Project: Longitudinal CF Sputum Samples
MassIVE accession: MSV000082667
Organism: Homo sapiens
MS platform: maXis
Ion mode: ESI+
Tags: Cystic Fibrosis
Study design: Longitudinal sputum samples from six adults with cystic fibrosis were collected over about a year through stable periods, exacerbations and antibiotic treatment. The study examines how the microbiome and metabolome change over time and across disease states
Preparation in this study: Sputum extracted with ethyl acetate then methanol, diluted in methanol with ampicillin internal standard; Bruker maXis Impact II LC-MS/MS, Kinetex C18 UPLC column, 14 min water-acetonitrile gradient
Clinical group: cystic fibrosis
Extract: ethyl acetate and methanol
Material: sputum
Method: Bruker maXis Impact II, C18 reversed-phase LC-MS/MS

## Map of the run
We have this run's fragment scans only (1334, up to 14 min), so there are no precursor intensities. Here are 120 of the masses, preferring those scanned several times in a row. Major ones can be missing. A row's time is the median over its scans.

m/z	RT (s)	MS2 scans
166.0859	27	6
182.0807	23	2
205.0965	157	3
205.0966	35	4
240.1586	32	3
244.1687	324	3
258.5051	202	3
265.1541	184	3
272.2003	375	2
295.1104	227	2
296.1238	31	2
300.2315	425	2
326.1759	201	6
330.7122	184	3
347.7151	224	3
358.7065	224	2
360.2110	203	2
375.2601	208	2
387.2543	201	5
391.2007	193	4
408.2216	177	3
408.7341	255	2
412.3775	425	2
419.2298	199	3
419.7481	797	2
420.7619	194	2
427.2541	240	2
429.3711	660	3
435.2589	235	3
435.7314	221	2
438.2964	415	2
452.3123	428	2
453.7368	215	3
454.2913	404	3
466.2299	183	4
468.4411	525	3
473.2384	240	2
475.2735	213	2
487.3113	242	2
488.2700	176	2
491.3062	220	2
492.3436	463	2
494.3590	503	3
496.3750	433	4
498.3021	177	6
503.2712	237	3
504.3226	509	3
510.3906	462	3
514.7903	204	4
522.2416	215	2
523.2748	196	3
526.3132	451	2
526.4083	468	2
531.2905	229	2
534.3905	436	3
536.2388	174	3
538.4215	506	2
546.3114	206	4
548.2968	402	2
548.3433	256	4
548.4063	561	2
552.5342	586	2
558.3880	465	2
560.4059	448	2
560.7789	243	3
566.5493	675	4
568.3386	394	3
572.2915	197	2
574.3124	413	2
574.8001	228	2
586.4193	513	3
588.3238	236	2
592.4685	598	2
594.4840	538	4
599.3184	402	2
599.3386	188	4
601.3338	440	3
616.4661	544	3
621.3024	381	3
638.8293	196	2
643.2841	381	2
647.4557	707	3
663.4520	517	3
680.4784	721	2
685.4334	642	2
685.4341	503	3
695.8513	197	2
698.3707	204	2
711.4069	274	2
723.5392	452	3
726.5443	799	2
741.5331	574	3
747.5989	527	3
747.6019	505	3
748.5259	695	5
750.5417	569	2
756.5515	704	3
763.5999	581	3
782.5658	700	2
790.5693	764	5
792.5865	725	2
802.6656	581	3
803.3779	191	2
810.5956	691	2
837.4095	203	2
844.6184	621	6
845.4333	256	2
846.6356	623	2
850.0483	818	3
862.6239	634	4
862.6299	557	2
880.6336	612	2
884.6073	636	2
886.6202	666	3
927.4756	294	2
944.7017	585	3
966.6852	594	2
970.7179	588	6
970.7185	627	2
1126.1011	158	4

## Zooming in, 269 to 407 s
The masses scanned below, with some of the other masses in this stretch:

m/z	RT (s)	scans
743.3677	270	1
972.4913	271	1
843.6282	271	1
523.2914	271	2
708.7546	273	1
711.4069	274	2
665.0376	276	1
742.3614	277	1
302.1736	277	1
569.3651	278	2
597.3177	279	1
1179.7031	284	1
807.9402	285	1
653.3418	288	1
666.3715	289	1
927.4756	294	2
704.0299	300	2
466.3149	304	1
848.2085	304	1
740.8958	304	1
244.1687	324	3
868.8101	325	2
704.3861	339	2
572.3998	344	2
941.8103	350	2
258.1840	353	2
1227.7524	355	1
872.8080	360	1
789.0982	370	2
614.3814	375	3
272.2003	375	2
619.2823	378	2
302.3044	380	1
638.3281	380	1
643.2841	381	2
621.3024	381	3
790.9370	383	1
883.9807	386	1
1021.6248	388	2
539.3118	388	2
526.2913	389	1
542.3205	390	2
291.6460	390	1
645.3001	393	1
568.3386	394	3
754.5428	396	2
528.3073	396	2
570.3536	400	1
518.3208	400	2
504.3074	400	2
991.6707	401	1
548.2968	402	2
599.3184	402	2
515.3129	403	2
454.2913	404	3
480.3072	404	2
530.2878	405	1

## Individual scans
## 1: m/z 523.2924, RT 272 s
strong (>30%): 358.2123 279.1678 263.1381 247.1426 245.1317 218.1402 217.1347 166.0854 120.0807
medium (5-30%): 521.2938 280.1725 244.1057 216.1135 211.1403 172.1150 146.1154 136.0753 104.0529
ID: Ion C26H43N4O5S+, likely [M+H]+ of C26H42N4O5S; structure open. A better scan would help confirm this. Estimated probability 0.73.
Peak formulas, by exact mass: 358.2123: C20H28N3O3+; 263.1381: C14H19N2O3+; 247.1426: C14H19N2O2+; 244.1057: C10H16N2O5+•; 218.1402: C13H18N2O+•; 216.1135: C12H14N3O+; 211.1403: C6H19N4O4+; 172.1150: C9H18NS+; 166.0854: C9H12NO2+; 136.0753: C8H10NO+; 120.0807: C8H10N+; 104.0529: C4H10NS+

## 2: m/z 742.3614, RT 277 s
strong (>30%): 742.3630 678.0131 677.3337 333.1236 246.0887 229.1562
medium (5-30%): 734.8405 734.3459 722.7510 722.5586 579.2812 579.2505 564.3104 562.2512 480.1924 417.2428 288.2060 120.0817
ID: Formula C39H45F2N9O4 ([M+H]+), rings plus double bonds: 21. No structure assigned.
Peak formulas, by exact mass: 742.3630: C39H46F2N9O4+ (precursor); 229.1562: C9H18FN6+; 120.0817: C5H11FNO+

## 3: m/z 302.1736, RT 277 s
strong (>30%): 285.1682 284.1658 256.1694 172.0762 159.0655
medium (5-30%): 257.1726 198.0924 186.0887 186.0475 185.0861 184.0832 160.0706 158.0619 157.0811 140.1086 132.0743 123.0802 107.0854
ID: Mass differences fit CH2O2 to 256.1694. Fragments with one fitting formula: 123.0802 C8H11O+, 107.0854 C8H11+. Formula: undetermined. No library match.

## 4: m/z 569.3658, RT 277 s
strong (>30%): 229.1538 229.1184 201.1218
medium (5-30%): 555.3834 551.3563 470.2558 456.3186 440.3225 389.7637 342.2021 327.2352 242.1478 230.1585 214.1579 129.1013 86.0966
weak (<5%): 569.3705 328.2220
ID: Tentative composition C27H49N6O7+. A better scan would help confirm this. Estimated probability 0.77.
Peak formulas, by exact mass: 569.3705: C27H49N6O7+ (precursor); 440.3225: C22H42N5O4+; 342.2021: C16H28N3O5+; 328.2220: C16H30N3O4+; 327.2352: C11H31N6O5+; 242.1478: C9H18N6O2+•; 229.1538: C11H21N2O3+; 214.1579: C15H20N+; 129.1013: C6H13N2O+; 86.0966: C5H12N+

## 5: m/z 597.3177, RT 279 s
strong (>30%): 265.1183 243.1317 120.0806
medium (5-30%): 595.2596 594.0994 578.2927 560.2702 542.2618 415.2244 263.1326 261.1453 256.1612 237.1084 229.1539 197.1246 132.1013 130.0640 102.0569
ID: Tentative composition C33H45N2O8+. A better scan would help confirm this.

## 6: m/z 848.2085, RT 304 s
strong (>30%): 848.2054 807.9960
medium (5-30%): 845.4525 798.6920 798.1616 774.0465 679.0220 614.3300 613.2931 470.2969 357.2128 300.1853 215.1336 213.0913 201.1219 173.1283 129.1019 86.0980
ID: Fragments with one fitting formula: 173.1283 C8H17N2O2+, 129.1019 C6H13N2O+. Formula: undetermined. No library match.

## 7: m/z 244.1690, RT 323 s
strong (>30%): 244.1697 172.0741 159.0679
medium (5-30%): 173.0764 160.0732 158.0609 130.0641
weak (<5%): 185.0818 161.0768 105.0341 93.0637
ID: Ion C16H22NO+, likely [M+H]+ of C16H21NO; structure open. A better scan would help confirm this. Estimated probability 0.91.
Structure candidates for C16H21NO [M+H]+, most likely first: HHQ, CCCCCCCc1cc(=O)c2ccccc2[nH]1 0.32; 2-(5-methylhexyl)-1H-quinolin-4-one, CC(C)CCCCc1cc(=O)c2ccccc2[nH]1 0.09; none of these 0.59
Peak formulas, by exact mass: 244.1697: C16H22NO+ (precursor); 159.0679: C10H9NO+•; 130.0641: C9H8N+; 105.0341: C7H5O+

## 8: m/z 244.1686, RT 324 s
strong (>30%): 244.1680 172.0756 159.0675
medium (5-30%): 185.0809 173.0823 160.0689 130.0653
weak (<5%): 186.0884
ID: Ion C16H22NO+, likely [M+H]+ of C16H21NO; structure open. A better scan would help confirm this. Estimated probability 0.73.
Structure candidates for C16H21NO [M+H]+, most likely first: HHQ, CCCCCCCc1cc(=O)c2ccccc2[nH]1 0.26; 2-(5-methylhexyl)-1H-quinolin-4-one, CC(C)CCCCc1cc(=O)c2ccccc2[nH]1 0.07; none of these 0.67
Peak formulas, by exact mass: 244.1680: C16H22NO+ (precursor); 172.0756: C11H10NO+; 159.0675: C10H9NO+•; 130.0653: C9H8N+

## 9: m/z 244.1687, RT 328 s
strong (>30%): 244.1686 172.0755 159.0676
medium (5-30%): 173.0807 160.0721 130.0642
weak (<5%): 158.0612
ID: Best structure, with high confidence: HHQ, CCCCCCCc1cc(=O)c2ccccc2[nH]1 (C16H21NO, [M+H]+). Estimated probability 0.99. Likely class: Quinolines and derivatives.
Structure candidates for C16H21NO [M+H]+, most likely first: HHQ, CCCCCCCc1cc(=O)c2ccccc2[nH]1 0.99; none of these 0.01
Peak formulas, by exact mass: 244.1686: C16H22NO+ (precursor); 172.0755: C11H10NO+ from *CCc1cc(=O)c2ccccc2[nH]1; 159.0676: C10H9NO+•; 130.0642: C9H8N+

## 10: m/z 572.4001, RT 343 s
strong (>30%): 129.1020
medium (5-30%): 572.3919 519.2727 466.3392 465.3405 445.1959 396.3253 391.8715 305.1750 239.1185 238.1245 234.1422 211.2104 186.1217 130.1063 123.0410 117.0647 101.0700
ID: Ion C28H54N5O7+, likely [M+H]+ of C28H53N5O7; structure open. Estimated probability 0.92. Likely class: Polypeptides. A better scan would help confirm this.
Structure candidates for C28H53N5O7 [M+H]+, most likely first: CCCCCCCCCCCCCC(=O)NCC(=O)NC(CCCCN)C(=O)NC(CO)C(=O)NC(C)C(=O)O (in silico) 0.11; none of these 0.89
Peak formulas, by exact mass: 129.1020: C6H13N2O+; 117.0647: C4H9N2O2+; 101.0700: C4H9N2O+

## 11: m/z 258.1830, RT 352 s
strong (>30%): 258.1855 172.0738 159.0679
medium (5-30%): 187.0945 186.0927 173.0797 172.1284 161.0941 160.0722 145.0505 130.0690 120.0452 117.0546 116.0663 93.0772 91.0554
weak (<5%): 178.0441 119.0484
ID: Fragments with one fitting formula: 117.0546 C5H9O3+. Formula: undetermined. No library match.

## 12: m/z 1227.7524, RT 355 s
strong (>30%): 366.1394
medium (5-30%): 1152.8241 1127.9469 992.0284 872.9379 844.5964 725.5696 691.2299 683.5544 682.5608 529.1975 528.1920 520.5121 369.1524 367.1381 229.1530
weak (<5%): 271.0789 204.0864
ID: Ion C60H111N2O23+, likely [M+H]+ of C60H110N2O23; structure open. Estimated probability 0.75.
Structure candidates for C60H110N2O23 [M+H]+, most likely first: Gb4Cer d18:1/16:0, CCCCCCCCCCCCCC=CC(O)C(COC1OC(CO)C(OC2OC(CO)C(OC3OC(CO)C(O)C(OC4OC(CO)C(O)C(O)C4NC(C)=O)C3O)C(O)C2O)C(O)C1O)NC(=O)CCCCCCCCCCCCCCC 0.09; GA1 d18:1/16:0, CCCCCCCCCCCCCC=CC(O)C(COC1OC(CO)C(OC2OC(CO)C(OC3OC(CO)C(O)C(OC4OC(CO)C(O)C(O)C4O)C3NC(C)=O)C(O)C2O)C(O)C1O)NC(=O)CCCCCCCCCCCCCCC 0.08; GA1 d18:0/32:6, CCCCCCCCCC=CCCCCC(=O)NC(COC1OC(CO)C(OC2OC(CO)C(OC3OC(CO)C(O)C(OC4OC(CO)C(O)C(O)C4O)C3NC(C)=O)C(O)C2O)C(O)C1O)C(O)CCCCCCCCCCCCCCC 0.08; GA1 d18:0/28:5, CCCCCCC=CCCCCCCCC(=O)NC(COC1OC(CO)C(OC2OC(CO)C(OC3OC(CO)C(O)C(OC4OC(CO)C(O)C(O)C4O)C3NC(C)=O)C(O)C2O)C(O)C1O)C(O)CCCCCCCCCCCCCCC 0.08; GA1 d20:0/14:1, CCCCC=CCCCCCCCC(=O)NC(COC1OC(CO)C(OC2OC(CO)C(OC3OC(CO)C(O)C(OC4OC(CO)C(O)C(O)C4O)C3NC(C)=O)C(O)C2O)C(O)C1O)C(O)CCCCCCCCCCCCCCCCC 0.06; none of these 0.61
Peak formulas, by exact mass: 844.5964: C42H86NO15+; 369.1524: C18H25O8+; 367.1381: C18H23O8+; 366.1394: C14H24NO10+; 204.0864: C8H14NO5+

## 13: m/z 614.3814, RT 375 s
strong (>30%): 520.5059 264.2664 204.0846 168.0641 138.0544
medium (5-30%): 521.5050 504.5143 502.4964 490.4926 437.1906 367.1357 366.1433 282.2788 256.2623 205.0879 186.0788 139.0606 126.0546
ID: Fragments with one fitting formula: 138.0544 C7H8NO2+, 126.0546 C6H8NO2+. Formula: undetermined. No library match.

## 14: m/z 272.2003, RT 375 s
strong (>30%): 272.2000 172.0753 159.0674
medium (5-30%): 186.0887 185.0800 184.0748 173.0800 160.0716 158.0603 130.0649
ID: [M+H]+ of C18H25NO; best candidate, uncertain: 2-Nonylquinolin-4(1h)-One, CCCCCCCCCc1cc(=O)c2ccccc2[nH]1. Estimated probability 0.64.
Structure candidates for C18H25NO [M+H]+, most likely first: 2-Nonylquinolin-4(1h)-One, CCCCCCCCCc1cc(=O)c2ccccc2[nH]1 0.64; 3-methyl-2-octyl-1H-quinolin-4-one, CCCCCCCCc1[nH]c2ccccc2c(=O)c1C 0.04; none of these 0.32
Peak formulas, by exact mass: 272.2000: C18H26NO+ (precursor); 172.0753: C11H10NO+; 159.0674: C10H9NO+•; 158.0603: C10H8NO+; 130.0649: C9H8N+

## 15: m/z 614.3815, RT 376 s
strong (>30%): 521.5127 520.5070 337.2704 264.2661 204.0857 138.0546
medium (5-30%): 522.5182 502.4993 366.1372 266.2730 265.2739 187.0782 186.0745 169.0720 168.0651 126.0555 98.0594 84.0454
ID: Fragments with one fitting formula: 168.0651 C8H10NO3+, 138.0546 C7H8NO2+. Formula: undetermined. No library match.

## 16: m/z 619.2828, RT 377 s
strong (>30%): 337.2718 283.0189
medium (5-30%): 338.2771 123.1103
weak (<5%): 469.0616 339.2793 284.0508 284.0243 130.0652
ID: Likely the lipid LPI 18:2 (C27H49O12P, [M+Na]+). Estimated probability 0.75.
Peak formulas, by exact mass: 283.0189: C6H13NaO9P+

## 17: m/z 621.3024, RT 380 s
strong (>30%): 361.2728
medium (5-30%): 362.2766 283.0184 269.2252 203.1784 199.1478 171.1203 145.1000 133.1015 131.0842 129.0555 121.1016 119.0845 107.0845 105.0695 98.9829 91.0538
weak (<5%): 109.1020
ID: Likely the lipid LPI 20:4 (C29H49O12P, [M+H]+). Estimated probability 0.83.
Peak formulas, by exact mass: 361.2728: C23H37O3+; 269.2252: C20H29+; 203.1784: C15H23+; 199.1478: C15H19+; 145.1000: C11H13+; 133.1015: C10H13+; 131.0842: C10H11+; 121.1016: C9H13+; 119.0845: C9H11+; 107.0845: C8H11+; 105.0695: C8H9+; 91.0538: C7H7+

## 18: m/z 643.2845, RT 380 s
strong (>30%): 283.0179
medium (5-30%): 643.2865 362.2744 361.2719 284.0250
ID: Comes out with scan 17, and together they fit one molecule, C29H49O12P, as [M+H]+ there and [M+Na]+ here. Likely the lipid LPI 20:4 (C29H49O12P, [M+Na]+). Estimated probability 0.87.
Peak formulas, by exact mass: 643.2865: C29H49NaO12P+ (precursor); 283.0179: C6H13NaO9P+

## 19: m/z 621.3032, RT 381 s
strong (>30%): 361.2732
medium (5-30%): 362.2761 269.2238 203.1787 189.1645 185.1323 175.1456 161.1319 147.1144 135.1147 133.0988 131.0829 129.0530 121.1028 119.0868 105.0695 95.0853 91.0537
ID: Tentatively the lipid LPI 20:4 (C29H49O12P, [M+H]+). A better scan would help confirm this. Estimated probability 0.58.
Peak formulas, by exact mass: 361.2732: C23H37O3+; 203.1787: C15H23+; 185.1323: C14H17+; 161.1319: C12H17+; 105.0695: C8H9+; 95.0853: C7H11+; 91.0537: C7H7+

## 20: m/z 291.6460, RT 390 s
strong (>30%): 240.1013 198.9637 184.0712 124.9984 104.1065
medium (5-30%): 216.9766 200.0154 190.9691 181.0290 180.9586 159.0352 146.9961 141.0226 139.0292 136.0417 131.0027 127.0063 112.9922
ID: Formula: undetermined. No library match.

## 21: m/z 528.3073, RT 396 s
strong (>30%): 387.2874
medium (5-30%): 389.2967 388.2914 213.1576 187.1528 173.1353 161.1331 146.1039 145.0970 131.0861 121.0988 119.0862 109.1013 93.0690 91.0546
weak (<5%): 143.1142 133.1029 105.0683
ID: Fragments are those of a lysophosphatidylethanolamine. Mass fits LPE 22:5, C27H46NO7P, as [M+H]+. The chain is known only by its carbons and double bonds.
Peak formulas, by exact mass: 387.2874: C25H39O3+; 161.1331: C12H17+; 131.0861: C10H11+; 119.0862: C9H11+; 109.1013: C8H13+; 93.0690: C7H9+; 91.0546: C7H7+

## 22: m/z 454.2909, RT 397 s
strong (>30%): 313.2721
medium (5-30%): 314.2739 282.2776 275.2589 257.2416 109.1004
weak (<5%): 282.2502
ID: Level 3: LPE 16:0 | C21H44NO7P | [M+H]+. Branching and the place of the chain on the backbone are not determined.
Peak formulas, by exact mass: 313.2721: C19H37O3+; 282.2776: C18H36NO+; 109.1004: C8H13+

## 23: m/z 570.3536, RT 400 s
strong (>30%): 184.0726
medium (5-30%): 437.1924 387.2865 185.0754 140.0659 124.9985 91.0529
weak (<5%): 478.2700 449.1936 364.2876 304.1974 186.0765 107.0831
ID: Lipid: LPC 22:5 (C30H52NO7P, [M+H]+). Double-bond position and branching are not determined.
Peak formulas, by exact mass: 184.0726: C5H15NO4P+

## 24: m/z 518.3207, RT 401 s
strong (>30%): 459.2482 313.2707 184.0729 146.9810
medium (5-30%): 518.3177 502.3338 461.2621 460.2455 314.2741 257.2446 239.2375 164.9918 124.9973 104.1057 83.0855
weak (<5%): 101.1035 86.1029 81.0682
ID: The ion is C24H50NNaO7P+. Estimated probability 1.00. Likely class: Glycerophospholipids.
Peak formulas, by exact mass: 518.3177: C24H50NNaO7P+ (precursor); 461.2621: C21H43NaO7P+; 459.2482: C21H41NaO7P+; 164.9918: C2H7NaO5P+; 146.9810: C2H5NaO4P+; 83.0855: C6H11+

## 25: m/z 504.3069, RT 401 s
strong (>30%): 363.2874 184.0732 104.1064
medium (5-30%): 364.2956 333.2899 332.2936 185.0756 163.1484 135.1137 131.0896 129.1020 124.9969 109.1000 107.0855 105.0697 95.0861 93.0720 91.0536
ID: The ion is C25H47NO7P+. Estimated probability 0.99.
Peak formulas, by exact mass: 364.2956: C19H43NO3P+; 363.2874: C23H39O3+; 332.2936: C22H38NO+; 184.0732: C5H15NO4P+; 163.1484: C12H19+; 109.1000: C8H13+; 107.0855: C8H11+; 105.0697: C8H9+; 104.1064: C5H14NO+; 95.0861: C7H11+; 91.0536: C7H7+

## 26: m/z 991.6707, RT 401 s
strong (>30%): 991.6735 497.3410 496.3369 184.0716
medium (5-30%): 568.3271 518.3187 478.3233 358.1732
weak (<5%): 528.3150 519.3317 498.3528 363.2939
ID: The ion is C48H101N2O14P2+. Estimated probability 0.98. Likely class: Glycerophospholipids.
Peak formulas, by exact mass: 991.6735: C48H101N2O14P2+ (precursor)

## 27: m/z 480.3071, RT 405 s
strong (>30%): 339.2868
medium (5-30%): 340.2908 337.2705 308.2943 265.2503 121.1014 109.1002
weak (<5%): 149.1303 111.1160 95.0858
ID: Lipid: LPE 18:1 (C23H46NO7P, [M+H]+). Double-bond position and branching are not determined.
Peak formulas, by exact mass: 308.2943: C20H38NO+; 121.1014: C9H13+; 111.1160: C8H15+; 109.1002: C8H13+; 95.0858: C7H11+

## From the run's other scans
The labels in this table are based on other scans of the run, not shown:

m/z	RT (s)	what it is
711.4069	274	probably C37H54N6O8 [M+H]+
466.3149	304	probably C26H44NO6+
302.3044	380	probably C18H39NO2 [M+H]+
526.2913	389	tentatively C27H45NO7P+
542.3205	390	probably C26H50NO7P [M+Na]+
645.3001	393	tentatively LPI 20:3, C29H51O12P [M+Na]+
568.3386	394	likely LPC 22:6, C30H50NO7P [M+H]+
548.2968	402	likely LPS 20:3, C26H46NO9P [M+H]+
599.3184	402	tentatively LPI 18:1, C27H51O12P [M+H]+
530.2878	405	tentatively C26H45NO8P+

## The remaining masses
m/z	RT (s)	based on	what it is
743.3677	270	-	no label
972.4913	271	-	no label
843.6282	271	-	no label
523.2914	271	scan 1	probably C26H42N4O5S [M+H]+
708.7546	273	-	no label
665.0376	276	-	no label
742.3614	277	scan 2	probably C39H45F2N9O4 [M+H]+
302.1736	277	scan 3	no label
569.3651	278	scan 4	tentatively C27H49N6O7+
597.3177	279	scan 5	tentatively C33H45N2O8+
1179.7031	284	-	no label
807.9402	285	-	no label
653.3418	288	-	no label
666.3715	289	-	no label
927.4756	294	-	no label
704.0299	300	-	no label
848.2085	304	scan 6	no label
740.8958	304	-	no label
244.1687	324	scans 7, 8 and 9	HHQ, C16H21NO [M+H]+
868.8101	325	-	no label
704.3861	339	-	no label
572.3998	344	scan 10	probably C28H53N5O7 [M+H]+
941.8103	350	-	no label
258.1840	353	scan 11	no label
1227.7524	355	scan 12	probably C60H110N2O23 [M+H]+
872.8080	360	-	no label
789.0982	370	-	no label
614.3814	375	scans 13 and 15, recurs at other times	no label (perhaps background, or a peak's tail)
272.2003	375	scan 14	tentatively 2-Nonylquinolin-4(1h)-One, C18H25NO [M+H]+
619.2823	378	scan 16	likely LPI 18:2, C27H49O12P [M+Na]+
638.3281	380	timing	probably [M+NH4]+ of the molecule that gives 621.3024 (likely LPI 20:4)
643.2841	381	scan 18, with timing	probably [M+Na]+ of the molecule that gives 621.3024 (likely LPI 20:4)
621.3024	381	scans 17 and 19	likely LPI 20:4, C29H49O12P [M+H]+
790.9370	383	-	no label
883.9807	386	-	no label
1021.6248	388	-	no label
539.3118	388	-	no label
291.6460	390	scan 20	no label
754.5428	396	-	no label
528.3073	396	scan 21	LPE 22:5, C27H46NO7P [M+H]+
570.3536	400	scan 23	LPC 22:5, C30H52NO7P [M+H]+
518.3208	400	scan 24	C24H50NNaO7P+
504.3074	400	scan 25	C25H47NO7P+
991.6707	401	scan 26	C48H101N2O14P2+
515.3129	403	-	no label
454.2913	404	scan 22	LPE 16:0, C21H44NO7P [M+H]+
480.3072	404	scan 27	LPE 18:1, C23H46NO7P [M+H]+

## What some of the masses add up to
- At 381 s, 3 masses probably come from one molecule, likely LPI 20:4 (C29H49O12P): 621.3024 [M+H]+, 643.2841 [M+Na]+ and 638.3281 [M+NH4]+.